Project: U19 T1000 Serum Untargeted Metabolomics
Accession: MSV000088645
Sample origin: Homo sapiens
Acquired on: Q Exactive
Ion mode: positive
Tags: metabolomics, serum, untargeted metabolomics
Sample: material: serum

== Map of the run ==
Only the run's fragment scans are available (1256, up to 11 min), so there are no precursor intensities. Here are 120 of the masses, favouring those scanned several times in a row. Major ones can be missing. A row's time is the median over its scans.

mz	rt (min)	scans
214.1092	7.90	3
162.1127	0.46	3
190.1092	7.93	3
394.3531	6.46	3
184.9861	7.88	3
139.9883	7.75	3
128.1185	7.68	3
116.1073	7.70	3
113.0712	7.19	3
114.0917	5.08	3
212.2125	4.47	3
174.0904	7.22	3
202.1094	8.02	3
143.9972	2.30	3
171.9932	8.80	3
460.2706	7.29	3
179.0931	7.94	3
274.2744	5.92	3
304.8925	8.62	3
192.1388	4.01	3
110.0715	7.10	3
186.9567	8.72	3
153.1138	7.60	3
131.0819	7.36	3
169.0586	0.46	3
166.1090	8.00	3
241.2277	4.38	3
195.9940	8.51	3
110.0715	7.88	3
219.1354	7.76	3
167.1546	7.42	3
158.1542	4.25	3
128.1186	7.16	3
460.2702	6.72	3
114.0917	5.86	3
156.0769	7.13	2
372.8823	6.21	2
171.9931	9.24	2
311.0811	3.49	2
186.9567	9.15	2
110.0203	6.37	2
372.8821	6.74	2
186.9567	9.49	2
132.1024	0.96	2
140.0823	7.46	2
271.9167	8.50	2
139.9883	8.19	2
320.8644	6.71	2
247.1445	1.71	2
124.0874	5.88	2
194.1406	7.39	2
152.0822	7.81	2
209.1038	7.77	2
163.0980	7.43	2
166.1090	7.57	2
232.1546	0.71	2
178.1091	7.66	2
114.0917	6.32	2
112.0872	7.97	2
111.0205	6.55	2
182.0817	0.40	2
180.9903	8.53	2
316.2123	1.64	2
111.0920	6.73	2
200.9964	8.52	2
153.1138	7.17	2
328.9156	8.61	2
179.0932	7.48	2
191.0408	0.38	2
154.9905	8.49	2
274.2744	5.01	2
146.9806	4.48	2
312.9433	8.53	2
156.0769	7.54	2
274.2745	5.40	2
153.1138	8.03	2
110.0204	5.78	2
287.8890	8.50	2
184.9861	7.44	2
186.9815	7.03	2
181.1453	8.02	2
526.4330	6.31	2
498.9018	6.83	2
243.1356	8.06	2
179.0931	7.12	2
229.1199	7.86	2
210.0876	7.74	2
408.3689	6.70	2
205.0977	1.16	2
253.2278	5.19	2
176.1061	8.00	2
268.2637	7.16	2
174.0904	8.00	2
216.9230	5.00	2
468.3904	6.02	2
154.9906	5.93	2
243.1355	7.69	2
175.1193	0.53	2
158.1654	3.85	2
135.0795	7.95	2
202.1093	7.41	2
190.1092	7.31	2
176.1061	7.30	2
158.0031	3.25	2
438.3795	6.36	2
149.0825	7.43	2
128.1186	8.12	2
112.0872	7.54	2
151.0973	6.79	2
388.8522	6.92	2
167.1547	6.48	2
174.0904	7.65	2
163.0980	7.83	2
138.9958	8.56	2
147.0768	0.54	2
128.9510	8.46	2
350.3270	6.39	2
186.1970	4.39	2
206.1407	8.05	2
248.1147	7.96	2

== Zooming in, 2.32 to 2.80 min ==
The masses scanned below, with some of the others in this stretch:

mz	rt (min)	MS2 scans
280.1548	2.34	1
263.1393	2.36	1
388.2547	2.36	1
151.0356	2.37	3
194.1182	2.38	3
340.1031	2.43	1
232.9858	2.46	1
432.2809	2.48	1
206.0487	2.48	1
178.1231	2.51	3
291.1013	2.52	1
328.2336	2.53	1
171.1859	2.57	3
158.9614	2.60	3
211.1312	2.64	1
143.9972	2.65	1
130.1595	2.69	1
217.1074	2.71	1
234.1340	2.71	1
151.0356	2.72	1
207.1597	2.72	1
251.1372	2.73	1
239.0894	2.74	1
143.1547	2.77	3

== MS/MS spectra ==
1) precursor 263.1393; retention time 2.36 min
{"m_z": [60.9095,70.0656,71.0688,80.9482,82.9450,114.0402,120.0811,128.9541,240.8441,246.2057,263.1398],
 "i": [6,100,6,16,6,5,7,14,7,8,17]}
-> [M+H]+ of C14H18N2O3; probably Prolylyphenylalanine, O=C(O)C(Cc1ccccc1)NC(=O)C1CCCN1 or a near isomer.
Peak assignments:
  70.0656 = C4H8N+
  120.0811 = C8H10N+
  263.1398 = C14H19N2O3+ precursor

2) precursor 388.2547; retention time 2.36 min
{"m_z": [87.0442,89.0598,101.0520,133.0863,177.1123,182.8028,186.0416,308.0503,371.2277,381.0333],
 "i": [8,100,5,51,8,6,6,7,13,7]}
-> Likely Octaethylene glycol, OCCOCCOCCOCCOCCOCCOCCOCCO (C16H34O9, [M+NH4]+).
Peak assignments:
  87.0442 = C4H7O2+
  89.0598 = C4H9O2+
  133.0863 = C6H13O3+
  177.1123 = C8H17O4+
  371.2277 = C16H35O9+
Ranked candidates for C16H34O9 [M+NH4]+:
  Octaethylene glycol, OCCOCCOCCOCCOCCOCCOCCOCCO: 0.89
  not listed: 0.11

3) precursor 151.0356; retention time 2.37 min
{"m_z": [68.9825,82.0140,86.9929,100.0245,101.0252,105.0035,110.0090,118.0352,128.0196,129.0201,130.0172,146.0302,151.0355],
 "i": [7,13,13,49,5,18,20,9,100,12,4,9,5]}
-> Likely magnesium adduct ion: MgC5H7N2O2+.

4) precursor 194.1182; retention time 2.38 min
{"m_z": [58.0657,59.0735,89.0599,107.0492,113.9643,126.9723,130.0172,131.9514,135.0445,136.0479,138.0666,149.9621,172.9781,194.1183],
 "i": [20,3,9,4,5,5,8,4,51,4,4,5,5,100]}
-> Tentative composition C11H16NO2+.
Peak assignments:
  58.0657 = C3H8N+
  107.0492 = C7H7O+
  135.0445 = C8H7O2+
  194.1183 = C11H16NO2+ precursor
Ranked candidates for C11H16NO2 [M]+:
  (3-carboxyphenyl)methyl-trimethylazanium, C[N+](C)(C)Cc1cccc(C(=O)O)c1: 0.39
  (4-carboxyphenyl)methyl-trimethylazanium, C[N+](C)(C)Cc1ccc(C(=O)O)cc1: 0.05
  not listed: 0.56

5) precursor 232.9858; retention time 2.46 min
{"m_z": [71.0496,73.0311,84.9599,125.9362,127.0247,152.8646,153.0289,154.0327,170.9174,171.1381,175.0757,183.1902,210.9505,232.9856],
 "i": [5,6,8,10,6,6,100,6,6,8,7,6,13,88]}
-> Mass differences fit SO3 to 153.0289. No formula scored well. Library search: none.

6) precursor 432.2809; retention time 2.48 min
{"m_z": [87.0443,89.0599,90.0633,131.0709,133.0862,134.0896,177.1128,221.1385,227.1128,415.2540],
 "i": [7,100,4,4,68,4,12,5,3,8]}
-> Likely Nonaethylene glycol, OCCOCCOCCOCCOCCOCCOCCOCCOCCO (C18H38O10, [M+NH4]+).
Peak assignments:
  87.0443 = C4H7O2+
  89.0599 = C4H9O2+
  133.0862 = C6H13O3+
  177.1128 = C8H17O4+
  221.1385 = C10H21O5+
  415.2540 = C18H39O10+
Ranked candidates for C18H38O10 [M+NH4]+:
  Nonaethylene glycol, OCCOCCOCCOCCOCCOCCOCCOCCOCCO: 0.87
  not listed: 0.13

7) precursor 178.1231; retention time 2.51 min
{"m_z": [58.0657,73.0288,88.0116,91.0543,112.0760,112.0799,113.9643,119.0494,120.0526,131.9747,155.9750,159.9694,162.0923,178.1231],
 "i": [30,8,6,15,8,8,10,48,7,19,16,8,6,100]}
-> Likely formula C11H15NO ([M+H]+, ion C11H16NO+).

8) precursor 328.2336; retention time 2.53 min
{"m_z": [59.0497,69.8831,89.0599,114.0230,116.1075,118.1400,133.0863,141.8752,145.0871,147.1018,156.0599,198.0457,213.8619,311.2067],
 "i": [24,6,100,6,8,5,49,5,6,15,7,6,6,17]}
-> [M+NH4]+ of C14H30O7; best candidate, uncertain: COCCOCCOCCOCCOCCOCCOC.
Peak assignments:
  59.0497 = C3H7O+
  89.0599 = C4H9O2+
  133.0863 = C6H13O3+
  145.0871 = C7H13O3+
  147.1018 = C7H15O3+
  311.2067 = C14H31O7+
Ranked candidates for C14H30O7 [M+NH4]+:
  COCCOCCOCCOCCOCCOCCOC: 0.57
  not listed: 0.43

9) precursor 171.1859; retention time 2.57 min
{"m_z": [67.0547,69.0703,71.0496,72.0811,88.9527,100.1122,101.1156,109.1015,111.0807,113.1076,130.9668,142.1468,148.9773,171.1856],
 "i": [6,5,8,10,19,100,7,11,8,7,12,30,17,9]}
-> Likely formula C10H22N2 ([M+H]+, ion C10H23N2+).
Peak assignments:
  67.0547 = C5H7+
  69.0703 = C5H9+
  72.0811 = C4H10N+
  100.1122 = C6H14N+
  113.1076 = C6H13N2+
  171.1856 = C10H23N2+ precursor

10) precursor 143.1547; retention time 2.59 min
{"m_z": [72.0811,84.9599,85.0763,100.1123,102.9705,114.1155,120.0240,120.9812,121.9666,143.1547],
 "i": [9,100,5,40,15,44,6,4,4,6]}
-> Likely formula C8H18N2 ([M+H]+, ion C8H19N2+). Some main peaks are unassigned, so the spectrum may be mixed.

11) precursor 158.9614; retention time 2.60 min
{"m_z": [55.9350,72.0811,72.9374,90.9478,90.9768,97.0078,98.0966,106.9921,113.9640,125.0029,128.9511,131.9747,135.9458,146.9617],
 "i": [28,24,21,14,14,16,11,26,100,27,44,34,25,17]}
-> Reads as salt cluster ion.

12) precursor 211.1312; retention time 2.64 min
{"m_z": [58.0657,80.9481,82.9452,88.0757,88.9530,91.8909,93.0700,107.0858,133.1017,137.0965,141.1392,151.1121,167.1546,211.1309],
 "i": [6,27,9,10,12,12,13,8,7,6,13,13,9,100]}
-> Tentative composition C10H20NaO3+. A better scan would help confirm this.

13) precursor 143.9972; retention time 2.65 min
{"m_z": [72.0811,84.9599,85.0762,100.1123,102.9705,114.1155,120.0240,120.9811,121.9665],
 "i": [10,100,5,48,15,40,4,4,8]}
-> No formula scored well. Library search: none.

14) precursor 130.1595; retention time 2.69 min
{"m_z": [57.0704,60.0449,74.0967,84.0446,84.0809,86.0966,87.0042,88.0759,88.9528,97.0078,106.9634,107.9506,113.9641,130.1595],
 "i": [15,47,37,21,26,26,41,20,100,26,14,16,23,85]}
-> Tentative composition C8H20N+. A better scan would help confirm this. Some main peaks are unassigned, so the spectrum may be mixed.

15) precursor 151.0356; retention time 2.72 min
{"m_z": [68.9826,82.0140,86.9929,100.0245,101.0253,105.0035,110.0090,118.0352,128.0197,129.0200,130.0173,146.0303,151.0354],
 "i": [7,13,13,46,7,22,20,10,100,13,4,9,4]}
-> Likely magnesium adduct ion: MgC5H7N2O2+.

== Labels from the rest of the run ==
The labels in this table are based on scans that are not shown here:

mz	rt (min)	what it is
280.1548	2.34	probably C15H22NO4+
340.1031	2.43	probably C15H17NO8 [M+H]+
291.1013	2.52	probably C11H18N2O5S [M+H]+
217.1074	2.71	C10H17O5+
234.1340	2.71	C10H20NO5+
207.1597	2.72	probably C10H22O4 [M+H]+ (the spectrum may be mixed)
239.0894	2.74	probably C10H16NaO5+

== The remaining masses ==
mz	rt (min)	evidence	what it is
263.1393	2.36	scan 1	likely Prolylyphenylalanine or an isomer, C14H18N2O3 [M+H]+
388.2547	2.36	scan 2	likely Octaethylene glycol, C16H34O9 [M+NH4]+, usually a lab contaminant
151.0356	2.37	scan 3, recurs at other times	probably a magnesium adduct ion (perhaps background, or a peak's tail)
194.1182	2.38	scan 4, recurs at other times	tentatively C11H16NO2+ (perhaps background, or a peak's tail)
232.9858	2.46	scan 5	no label
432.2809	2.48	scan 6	likely Nonaethylene glycol, C18H38O10 [M+NH4]+, usually a lab contaminant
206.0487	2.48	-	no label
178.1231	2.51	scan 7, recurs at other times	probably C11H15NO [M+H]+ (perhaps background, or a peak's tail)
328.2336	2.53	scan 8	tentatively COCCOCCOCCOCCOCCOCCOC, C14H30O7 [M+NH4]+, usually a lab contaminant
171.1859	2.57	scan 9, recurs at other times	probably C10H22N2 [M+H]+ (perhaps background, or a peak's tail)
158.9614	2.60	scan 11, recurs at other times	probably a salt cluster ion (perhaps background, or a peak's tail)
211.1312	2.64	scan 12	tentatively C10H20NaO3+
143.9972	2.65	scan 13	no label
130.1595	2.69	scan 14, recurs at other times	tentatively C8H20N+ (the spectrum may be mixed) (perhaps background, or a peak's tail)
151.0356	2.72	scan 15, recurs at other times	probably a magnesium adduct ion (perhaps background, or a peak's tail)
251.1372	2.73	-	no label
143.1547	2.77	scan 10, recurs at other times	probably C8H18N2 [M+H]+ (the spectrum may be mixed) (perhaps background, or a peak's tail)